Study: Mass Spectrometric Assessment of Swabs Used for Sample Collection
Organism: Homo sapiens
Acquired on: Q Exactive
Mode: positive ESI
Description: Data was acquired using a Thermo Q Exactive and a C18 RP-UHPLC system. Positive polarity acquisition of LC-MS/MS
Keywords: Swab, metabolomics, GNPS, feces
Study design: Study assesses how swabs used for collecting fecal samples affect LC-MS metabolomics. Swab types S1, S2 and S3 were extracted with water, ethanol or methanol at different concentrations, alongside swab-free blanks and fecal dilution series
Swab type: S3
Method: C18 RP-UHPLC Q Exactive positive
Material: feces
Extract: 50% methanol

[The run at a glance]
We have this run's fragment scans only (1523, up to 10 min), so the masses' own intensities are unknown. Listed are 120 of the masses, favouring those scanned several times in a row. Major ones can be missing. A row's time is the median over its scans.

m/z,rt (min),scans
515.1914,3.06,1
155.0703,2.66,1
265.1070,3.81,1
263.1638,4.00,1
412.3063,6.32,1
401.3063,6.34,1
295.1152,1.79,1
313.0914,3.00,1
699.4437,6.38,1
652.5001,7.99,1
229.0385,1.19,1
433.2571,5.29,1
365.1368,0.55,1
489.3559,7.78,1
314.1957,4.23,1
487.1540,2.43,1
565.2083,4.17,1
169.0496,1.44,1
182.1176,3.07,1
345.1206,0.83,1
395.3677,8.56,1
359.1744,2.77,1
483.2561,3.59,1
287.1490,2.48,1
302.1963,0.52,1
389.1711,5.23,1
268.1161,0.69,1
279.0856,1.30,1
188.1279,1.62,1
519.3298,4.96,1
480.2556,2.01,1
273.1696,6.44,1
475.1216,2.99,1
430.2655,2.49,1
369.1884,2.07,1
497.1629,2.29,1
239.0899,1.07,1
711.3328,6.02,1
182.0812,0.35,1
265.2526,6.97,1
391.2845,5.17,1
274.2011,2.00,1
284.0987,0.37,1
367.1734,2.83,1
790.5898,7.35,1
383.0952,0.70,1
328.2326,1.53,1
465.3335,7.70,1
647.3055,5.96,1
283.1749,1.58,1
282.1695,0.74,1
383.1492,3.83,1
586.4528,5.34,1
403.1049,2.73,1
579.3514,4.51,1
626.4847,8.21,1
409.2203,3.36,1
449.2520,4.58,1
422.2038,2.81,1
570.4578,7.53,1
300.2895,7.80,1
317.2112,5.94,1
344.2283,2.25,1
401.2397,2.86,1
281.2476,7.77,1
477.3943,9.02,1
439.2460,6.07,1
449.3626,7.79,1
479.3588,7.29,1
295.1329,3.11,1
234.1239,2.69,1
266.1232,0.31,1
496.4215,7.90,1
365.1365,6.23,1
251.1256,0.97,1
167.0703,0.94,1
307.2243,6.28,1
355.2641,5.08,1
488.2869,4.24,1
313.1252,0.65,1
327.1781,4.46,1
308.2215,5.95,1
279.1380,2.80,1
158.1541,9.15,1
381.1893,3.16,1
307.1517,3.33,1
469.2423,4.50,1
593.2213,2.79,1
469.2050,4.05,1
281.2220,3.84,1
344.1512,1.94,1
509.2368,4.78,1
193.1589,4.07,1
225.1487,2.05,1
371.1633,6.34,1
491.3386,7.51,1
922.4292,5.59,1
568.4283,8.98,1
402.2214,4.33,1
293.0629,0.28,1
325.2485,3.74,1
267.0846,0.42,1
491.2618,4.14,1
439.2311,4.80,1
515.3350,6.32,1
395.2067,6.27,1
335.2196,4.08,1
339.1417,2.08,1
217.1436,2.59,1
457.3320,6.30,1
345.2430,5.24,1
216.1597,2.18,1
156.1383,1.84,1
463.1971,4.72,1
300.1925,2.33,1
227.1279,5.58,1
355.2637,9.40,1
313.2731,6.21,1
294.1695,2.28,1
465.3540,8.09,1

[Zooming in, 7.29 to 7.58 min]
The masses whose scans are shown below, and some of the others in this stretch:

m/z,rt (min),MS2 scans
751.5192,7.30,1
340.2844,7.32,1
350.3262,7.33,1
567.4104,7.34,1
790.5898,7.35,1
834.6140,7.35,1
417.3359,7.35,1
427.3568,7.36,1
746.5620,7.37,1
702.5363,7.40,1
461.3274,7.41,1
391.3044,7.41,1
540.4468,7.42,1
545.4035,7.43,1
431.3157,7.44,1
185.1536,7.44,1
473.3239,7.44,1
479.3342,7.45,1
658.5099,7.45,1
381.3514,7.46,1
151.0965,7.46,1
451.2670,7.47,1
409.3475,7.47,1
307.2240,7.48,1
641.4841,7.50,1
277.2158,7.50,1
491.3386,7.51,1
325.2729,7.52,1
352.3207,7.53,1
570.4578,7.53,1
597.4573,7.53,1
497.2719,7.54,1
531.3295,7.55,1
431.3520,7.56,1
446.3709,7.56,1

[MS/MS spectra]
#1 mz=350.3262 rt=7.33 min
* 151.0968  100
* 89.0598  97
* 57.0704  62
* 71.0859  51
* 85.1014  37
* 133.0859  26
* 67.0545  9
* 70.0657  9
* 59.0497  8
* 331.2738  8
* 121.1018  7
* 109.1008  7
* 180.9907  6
[M+NH4]+ of C19H40O4; a weak lead is 2-[2-(2-tridecoxyethoxy)ethoxy]ethanol, CCCCCCCCCCCCCOCCOCCOCCO or something close to it. Estimated probability 0.57. Likely class: Organooxygen compounds.
Fragment ions:
151.0968 C6H15O4+
121.1018 C9H13+
109.1008 C8H13+
85.1014 C6H13+
71.0859 C5H11+
67.0545 C5H7+
59.0497 C3H7O+
57.0704 C4H9+

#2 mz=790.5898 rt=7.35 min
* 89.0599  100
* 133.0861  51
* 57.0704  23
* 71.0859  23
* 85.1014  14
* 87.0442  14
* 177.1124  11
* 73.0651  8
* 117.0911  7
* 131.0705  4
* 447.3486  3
C39H84NO14+; most likely C39H80O14 as [M+NH4]+. No structure assigned. Estimated probability 0.90. Likely class: Organooxygen compounds.
Fragment ions:
177.1124 C8H17O4+
133.0861 C6H13O3+
117.0911 C6H13O2+
89.0599 C4H9O2+
87.0442 C4H7O2+
85.1014 C6H13+
73.0651 C4H9O+
71.0859 C5H11+
57.0704 C4H9+
Candidates for C39H80O14 [M+NH4]+, with the chance of each:
CCCCCCCCCCCCCOCCOCCOCCOCCOCCOCCOCCOCCOCCOCCOCCOCCOCCO, p=26%
CC(C)CCCCCCCCCCOCCOCCOCCOCCOCCOCCOCCOCCOCCOCCOCCOCCOCCO, p=5%
not listed, p=69%

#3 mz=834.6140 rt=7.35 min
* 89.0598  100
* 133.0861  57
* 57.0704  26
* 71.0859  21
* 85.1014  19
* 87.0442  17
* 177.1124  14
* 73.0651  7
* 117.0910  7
C41H88NO15+; most likely C41H84O15 as [M+NH4]+. No structure assigned. Estimated probability 0.83. Likely class: Organooxygen compounds.
Fragment ions:
177.1124 C8H17O4+
133.0861 C6H13O3+
117.0910 C6H13O2+
89.0598 C4H9O2+
87.0442 C4H7O2+
85.1014 C6H13+
73.0651 C4H9O+
71.0859 C5H11+
57.0704 C4H9+
Candidates for C41H84O15 [M+NH4]+, with the chance of each:
CCCCCCCCCCCCCOCCOCCOCCOCCOCCOCCOCCOCCOCCOCCOCCOCCOCCOCCO, p=28%
CC(C)CCCCCCCCCCOCCOCCOCCOCCOCCOCCOCCOCCOCCOCCOCCOCCOCCOCCO, p=6%
not listed, p=66%

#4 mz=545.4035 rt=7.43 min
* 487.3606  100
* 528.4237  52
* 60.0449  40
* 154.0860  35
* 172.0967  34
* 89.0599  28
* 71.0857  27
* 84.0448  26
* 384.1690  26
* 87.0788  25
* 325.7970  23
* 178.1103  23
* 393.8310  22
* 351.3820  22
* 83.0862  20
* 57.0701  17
Ion formula probably C28H58NaO8+. This ion alone may not settle the call.

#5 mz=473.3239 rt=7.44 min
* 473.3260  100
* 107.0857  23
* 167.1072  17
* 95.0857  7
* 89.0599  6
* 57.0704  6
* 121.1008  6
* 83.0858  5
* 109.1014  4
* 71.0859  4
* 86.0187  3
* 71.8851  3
Ion formula probably C27H46NaO5+. Estimated probability 0.59.
Fragment ions:
473.3260 C27H46NaO5+ precursor
167.1072 C10H15O2+
121.1008 C9H13+
109.1014 C8H13+
107.0857 C8H11+
95.0857 C7H11+
83.0858 C6H11+
71.0859 C5H11+
57.0704 C4H9+

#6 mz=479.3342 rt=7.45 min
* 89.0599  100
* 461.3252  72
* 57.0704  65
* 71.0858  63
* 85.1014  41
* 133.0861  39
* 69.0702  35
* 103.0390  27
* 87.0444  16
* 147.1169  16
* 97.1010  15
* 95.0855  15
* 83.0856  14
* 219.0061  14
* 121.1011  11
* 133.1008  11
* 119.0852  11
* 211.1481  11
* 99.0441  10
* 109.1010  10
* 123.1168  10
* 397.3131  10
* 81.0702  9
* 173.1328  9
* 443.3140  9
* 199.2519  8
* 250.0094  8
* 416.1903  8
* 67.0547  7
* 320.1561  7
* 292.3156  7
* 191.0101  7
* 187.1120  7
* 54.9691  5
Losses from the precursor: H2O to 461.3252. Ranked ion formulas (unconfirmed): C26H48NaO6+, score 0.75. If right, neutral C26H48O6, [M+Na]+. If C26H48NaO6+: assigned product ions: 461.3252 C26H46NaO5+, 211.1481 C16H19+, 187.1120 C13H15O+, 173.1328 C13H17+, 147.1169 C11H15+, 133.1008 C10H13+, 123.1168 C9H15+, 121.1011 C9H13+, 119.0852 C9H11+, 109.1010 C8H13+, 103.0390 C4H7O3+, 99.0441 C5H7O2+, 97.1010 C7H13+, 95.0855 C7H11+, 87.0444 C4H7O2+, 85.1014 C6H13+, 83.0856 C6H11+, 81.0702 C6H9+, 71.0858 C5H11+, 69.0702 C5H9+, 67.0547 C5H7+, 57.0704 C4H9+.

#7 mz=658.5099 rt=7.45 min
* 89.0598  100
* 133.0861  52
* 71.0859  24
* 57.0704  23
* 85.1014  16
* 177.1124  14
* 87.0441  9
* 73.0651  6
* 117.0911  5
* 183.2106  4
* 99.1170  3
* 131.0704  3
[M+NH4]+ of C33H68O11; a weak lead is C13-Alcohol-10-ethoxylate, CCCCCCCCCCCCCOCCOCCOCCOCCOCCOCCOCCOCCOCCOCCO or something close to it. Estimated probability 0.53. Likely class: Organooxygen compounds.
Fragment ions:
183.2106 C13H27+
177.1124 C8H17O4+
133.0861 C6H13O3+
117.0911 C6H13O2+
89.0598 C4H9O2+
87.0441 C4H7O2+
85.1014 C6H13+
73.0651 C4H9O+
71.0859 C5H11+
57.0704 C4H9+
Candidates for C33H68O11 [M+NH4]+, with the chance of each:
C13-Alcohol-10-ethoxylate, CCCCCCCCCCCCCOCCOCCOCCOCCOCCOCCOCCOCCOCCOCCO, p=38%
CC(C)CCCCCCCCCCOCCOCCOCCOCCOCCOCCOCCOCCOCCOCCO, p=4%
not listed, p=58%

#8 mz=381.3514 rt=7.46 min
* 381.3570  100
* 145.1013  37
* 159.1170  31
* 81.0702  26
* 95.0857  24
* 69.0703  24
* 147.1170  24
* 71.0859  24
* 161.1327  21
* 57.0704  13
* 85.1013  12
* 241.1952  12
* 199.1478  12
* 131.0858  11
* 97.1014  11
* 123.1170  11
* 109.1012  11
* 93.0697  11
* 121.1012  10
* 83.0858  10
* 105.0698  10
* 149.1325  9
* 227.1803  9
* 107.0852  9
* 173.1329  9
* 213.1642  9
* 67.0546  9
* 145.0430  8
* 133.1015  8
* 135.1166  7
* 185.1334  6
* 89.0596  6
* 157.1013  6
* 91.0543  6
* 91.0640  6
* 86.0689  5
Ranked ion formulas (unconfirmed): C28H45+, score 0.90. If C28H45+: assigned product ions: 241.1952 C18H25+, 227.1803 C17H23+, 213.1642 C16H21+, 199.1478 C15H19+, 185.1334 C14H17+, 173.1329 C13H17+, 161.1327 C12H17+, 159.1170 C12H15+, 157.1013 C12H13+, 149.1325 C11H17+, 147.1170 C11H15+, 145.1013 C11H13+, 135.1166 C10H15+, 133.1015 C10H13+, 131.0858 C10H11+, 123.1170 C9H15+, 121.1012 C9H13+, 109.1012 C8H13+, 107.0852 C8H11+, 105.0698 C8H9+, 97.1014 C7H13+, 95.0857 C7H11+, 93.0697 C7H9+, 91.0543 C7H7+, 85.1013 C6H13+, 83.0858 C6H11+, 81.0702 C6H9+, 71.0859 C5H11+, 69.0703 C5H9+, 67.0546 C5H7+, 57.0704 C4H9+.

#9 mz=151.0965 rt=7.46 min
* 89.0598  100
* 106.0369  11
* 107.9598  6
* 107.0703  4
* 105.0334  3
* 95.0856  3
Tentatively Triethylene glycol, OCCOCCOCCO (C6H14O4, [M+H]+). Estimated probability 0.53. Likely class: Organooxygen compounds.
Fragment ions:
107.0703 C4H11O3+ loss of C2H4O
89.0598 C4H9O2+ loss of C2H6O2
Candidates for C6H14O4 [M+H]+, with the chance of each:
Triethylene glycol, OCCOCCOCCO, p=53%
not listed, p=47%

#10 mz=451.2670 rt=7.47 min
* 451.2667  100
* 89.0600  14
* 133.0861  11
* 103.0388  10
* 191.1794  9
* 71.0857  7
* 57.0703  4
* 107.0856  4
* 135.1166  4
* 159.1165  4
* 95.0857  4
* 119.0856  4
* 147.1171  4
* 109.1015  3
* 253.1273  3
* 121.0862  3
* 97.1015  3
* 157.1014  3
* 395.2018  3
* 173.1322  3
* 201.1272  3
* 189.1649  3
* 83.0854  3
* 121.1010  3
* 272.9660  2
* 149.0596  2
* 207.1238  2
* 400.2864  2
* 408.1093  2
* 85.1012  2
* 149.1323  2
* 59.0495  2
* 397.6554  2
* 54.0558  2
Ion formula probably C23H40NaO7+. This ion alone may not settle the call. Estimated probability 0.73.
Fragment ions:
451.2667 C23H40NaO7+ precursor
207.1238 C9H19O5+
201.1272 C14H17O+
191.1794 C14H23+
189.1649 C14H21+
173.1322 C13H17+
159.1165 C12H15+
157.1014 C12H13+
149.1323 C11H17+
149.0596 C9H9O2+
147.1171 C11H15+
135.1166 C10H15+
133.0861 C6H13O3+
121.1010 C9H13+
121.0862 C5H13O3+
119.0856 C9H11+
109.1015 C8H13+
107.0856 C8H11+
103.0388 C4H7O3+
97.1015 C7H13+
95.0857 C7H11+
89.0600 C4H9O2+
85.1012 C6H13+
83.0854 C6H11+
71.0857 C5H11+
59.0495 C3H7O+
57.0703 C4H9+

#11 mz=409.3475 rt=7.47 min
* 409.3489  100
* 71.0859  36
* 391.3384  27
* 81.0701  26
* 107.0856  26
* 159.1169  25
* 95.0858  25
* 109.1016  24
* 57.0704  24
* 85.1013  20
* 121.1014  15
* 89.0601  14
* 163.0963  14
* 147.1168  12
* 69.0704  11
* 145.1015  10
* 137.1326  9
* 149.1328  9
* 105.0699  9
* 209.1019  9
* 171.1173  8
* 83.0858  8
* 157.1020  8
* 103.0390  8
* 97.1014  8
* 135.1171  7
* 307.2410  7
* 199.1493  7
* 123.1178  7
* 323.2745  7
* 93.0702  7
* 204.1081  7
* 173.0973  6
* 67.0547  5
Ion formula probably C29H45O+. This ion alone may not settle the call. Estimated probability 0.76.
Fragment ions:
409.3489 C29H45O+ precursor
323.2745 C24H35+ loss of C5H10O
199.1493 C15H19+
173.0973 C12H13O+
171.1173 C13H15+
159.1169 C12H15+
157.1020 C12H13+
149.1328 C11H17+
147.1168 C11H15+
145.1015 C11H13+
137.1326 C10H17+
135.1171 C10H15+
123.1178 C9H15+
121.1014 C9H13+
109.1016 C8H13+
107.0856 C8H11+
105.0699 C8H9+
97.1014 C7H13+
95.0858 C7H11+
93.0702 C7H9+
85.1013 C6H13+
83.0858 C6H11+
81.0701 C6H9+
71.0859 C5H11+
69.0704 C5H9+
67.0547 C5H7+
57.0704 C4H9+

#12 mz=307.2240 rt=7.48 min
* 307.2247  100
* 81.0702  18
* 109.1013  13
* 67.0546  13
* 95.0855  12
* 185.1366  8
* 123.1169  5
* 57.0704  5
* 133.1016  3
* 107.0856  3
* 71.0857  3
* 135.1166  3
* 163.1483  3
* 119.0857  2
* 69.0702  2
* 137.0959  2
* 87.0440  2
Low-mass fragments fit 123.1169 C9H15+, 109.1013 C8H13+, 107.0856 C8H11+, 95.0855 C7H11+, 87.0440 C4H7O2+, 81.0702 C6H9+, 71.0857 C5H11+, 69.0702 C5H9+, 67.0546 C5H7+, 57.0704 C4H9+.

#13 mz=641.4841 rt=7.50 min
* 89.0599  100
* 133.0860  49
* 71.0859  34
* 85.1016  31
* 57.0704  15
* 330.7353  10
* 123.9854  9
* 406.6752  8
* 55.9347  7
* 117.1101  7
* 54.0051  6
Comes out with scan 7, and together they fit one molecule, C33H68O11, as [M+NH4]+ there and [M+H]+ here. So this ion is probably C33H69O11+.
Fragment ions:
133.0860 C6H13O3+
89.0599 C4H9O2+
85.1016 C6H13+
71.0859 C5H11+
57.0704 C4H9+
Candidates for C33H68O11 [M+H]+, with the chance of each:
C13-Alcohol-10-ethoxylate, CCCCCCCCCCCCCOCCOCCOCCOCCOCCOCCOCCOCCOCCOCCO, p=48%
not listed, p=52%

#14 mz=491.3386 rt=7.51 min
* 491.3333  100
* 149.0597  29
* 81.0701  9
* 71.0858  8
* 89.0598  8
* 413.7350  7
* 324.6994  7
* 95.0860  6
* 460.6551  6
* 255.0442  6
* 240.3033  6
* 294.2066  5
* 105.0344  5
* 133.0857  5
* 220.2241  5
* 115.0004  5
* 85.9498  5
Low-mass fragments fit 95.0860 C7H11+, 89.0598 C4H9O2+, 81.0701 C6H9+, 71.0858 C5H11+. Often a marker: 89.0598 (polyethylene glycol unit); isomers are possible.

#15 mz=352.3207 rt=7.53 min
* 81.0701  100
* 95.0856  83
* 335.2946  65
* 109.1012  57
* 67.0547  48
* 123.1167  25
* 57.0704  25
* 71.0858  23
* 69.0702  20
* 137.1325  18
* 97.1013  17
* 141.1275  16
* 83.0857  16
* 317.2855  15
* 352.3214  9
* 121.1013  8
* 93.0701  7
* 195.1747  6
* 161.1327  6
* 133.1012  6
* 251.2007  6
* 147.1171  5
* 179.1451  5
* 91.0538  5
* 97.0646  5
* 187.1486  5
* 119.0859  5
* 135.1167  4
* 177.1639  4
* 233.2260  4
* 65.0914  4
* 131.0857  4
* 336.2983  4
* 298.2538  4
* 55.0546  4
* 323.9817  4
Tentatively the lipid FA 22:3 (C22H38O2, [M+NH4]+). Estimated probability 0.50.
Fragment ions:
352.3214 C22H42NO2+ precursor
335.2946 C22H39O2+ loss of NH3
317.2855 C22H37O+ loss of H2O + NH3
251.2007 C16H27O2+
233.2260 C17H29+
195.1747 C13H23O+
187.1486 C14H19+
177.1639 C13H21+
161.1327 C12H17+
147.1171 C11H15+
141.1275 C9H17O+
137.1325 C10H17+
135.1167 C10H15+
133.1012 C10H13+
131.0857 C10H11+
123.1167 C9H15+
121.1013 C9H13+
119.0859 C9H11+
109.1012 C8H13+
97.1013 C7H13+
97.0646 C6H9O+
95.0856 C7H11+
93.0701 C7H9+
91.0538 C7H7+
83.0857 C6H11+
81.0701 C6H9+
71.0858 C5H11+
69.0702 C5H9+
67.0547 C5H7+
57.0704 C4H9+

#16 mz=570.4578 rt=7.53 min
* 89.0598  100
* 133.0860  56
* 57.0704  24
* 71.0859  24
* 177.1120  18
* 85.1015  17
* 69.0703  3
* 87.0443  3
[M+NH4]+ of C29H60O9; a weak lead is CCCCCCCCCCCCCOCCOCCOCCOCCOCCOCCOCCOCCO or something close to it. Estimated probability 0.52. Likely class: Organooxygen compounds.
Fragment ions:
177.1120 C8H17O4+
133.0860 C6H13O3+
89.0598 C4H9O2+
85.1015 C6H13+
71.0859 C5H11+
57.0704 C4H9+
Candidates for C29H60O9 [M+NH4]+, with the chance of each:
CCCCCCCCCCCCCOCCOCCOCCOCCOCCOCCOCCOCCO, p=41%
CC(C)CCCCCCCCCCOCCOCCOCCOCCOCCOCCOCCOCCO, p=10%
not listed, p=49%

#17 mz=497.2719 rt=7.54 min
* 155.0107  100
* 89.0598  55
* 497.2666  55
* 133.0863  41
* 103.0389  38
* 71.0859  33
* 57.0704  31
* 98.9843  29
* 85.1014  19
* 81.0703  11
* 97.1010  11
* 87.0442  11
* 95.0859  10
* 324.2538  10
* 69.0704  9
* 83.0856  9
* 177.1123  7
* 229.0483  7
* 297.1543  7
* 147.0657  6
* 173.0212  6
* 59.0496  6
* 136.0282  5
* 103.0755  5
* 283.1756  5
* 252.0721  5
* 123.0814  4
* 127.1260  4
Low-mass fragments fit 147.0657 C6H11O4+, 133.0863 C6H13O3+, 103.0755 C5H11O2+, 103.0389 C4H7O3+, 97.1010 C7H13+, 95.0859 C7H11+, 89.0598 C4H9O2+, 87.0442 C4H7O2+, 85.1014 C6H13+, 83.0856 C6H11+, 81.0703 C6H9+, 71.0859 C5H11+, 69.0704 C5H9+, 59.0496 C3H7O+, 57.0704 C4H9+. Often a marker: 133.0863 (polyethylene glycol unit), 89.0598 (polyethylene glycol unit); isomers are possible. Ranked ion formulas (unconfirmed): C24H42NaO9+, score 0.30.

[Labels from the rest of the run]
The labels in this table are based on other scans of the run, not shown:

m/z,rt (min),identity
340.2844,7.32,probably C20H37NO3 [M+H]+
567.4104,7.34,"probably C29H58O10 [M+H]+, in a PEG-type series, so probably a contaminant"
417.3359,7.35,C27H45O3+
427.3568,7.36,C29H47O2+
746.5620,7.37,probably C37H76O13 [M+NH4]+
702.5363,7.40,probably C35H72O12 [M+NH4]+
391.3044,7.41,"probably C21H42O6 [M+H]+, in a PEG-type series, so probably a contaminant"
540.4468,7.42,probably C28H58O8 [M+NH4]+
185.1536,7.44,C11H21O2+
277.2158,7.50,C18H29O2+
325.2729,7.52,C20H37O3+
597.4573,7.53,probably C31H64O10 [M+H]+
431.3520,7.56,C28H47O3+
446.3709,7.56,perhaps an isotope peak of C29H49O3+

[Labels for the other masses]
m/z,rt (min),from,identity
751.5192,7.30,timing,probably [M+Na]+ of the molecule that gives 746.5620 (C37H76O13)
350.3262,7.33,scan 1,"tentatively 2-[2-(2-tridecoxyethoxy)ethoxy]ethanol or an isomer, C19H40O4 [M+NH4]+, usually a lab contaminant"
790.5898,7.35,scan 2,probably C39H80O14 [M+NH4]+
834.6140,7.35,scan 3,probably C41H84O15 [M+NH4]+
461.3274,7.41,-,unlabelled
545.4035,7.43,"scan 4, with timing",probably [M+Na]+ of the molecule that gives 540.4468 (C28H58O8)
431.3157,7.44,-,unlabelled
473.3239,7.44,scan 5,tentatively C27H46NaO5+
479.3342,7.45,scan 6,unlabelled
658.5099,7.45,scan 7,"tentatively C13-Alcohol-10-ethoxylate or an isomer, C33H68O11 [M+NH4]+, usually a lab contaminant"
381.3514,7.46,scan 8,unlabelled
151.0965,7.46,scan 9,"tentatively Triethylene glycol, C6H14O4 [M+H]+, usually a lab contaminant"
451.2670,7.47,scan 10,tentatively C23H40NaO7+
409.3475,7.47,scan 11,tentatively C29H45O+
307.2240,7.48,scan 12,unlabelled
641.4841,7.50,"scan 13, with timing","probably [M+H]+ of the molecule that gives 658.5099 (tentatively C13-Alcohol-10-ethoxylate or an isomer), usually a lab contaminant"
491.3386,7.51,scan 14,unlabelled
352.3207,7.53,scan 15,"tentatively FA 22:3, C22H38O2 [M+NH4]+"
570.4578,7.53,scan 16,"tentatively CCCCCCCCCCCCCOCCOCCOCCOCCOCCOCCOCCOCCO or an isomer, C29H60O9 [M+NH4]+, usually a lab contaminant"
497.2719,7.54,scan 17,unlabelled
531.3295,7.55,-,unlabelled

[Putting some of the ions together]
- At 7.37 min, 2 masses probably come from one molecule, C37H76O13: 746.5620 [M+NH4]+ and 751.5192 [M+Na]+.
- At 7.42 min, 2 masses probably come from one molecule, C28H58O8: 540.4468 [M+NH4]+ and 545.4035 [M+Na]+.
- At 7.45 min, 2 masses probably come from one molecule, tentatively C13-Alcohol-10-ethoxylate or an isomer (C33H68O11), usually a lab contaminant: 658.5099 [M+NH4]+ and 641.4841 [M+H]+.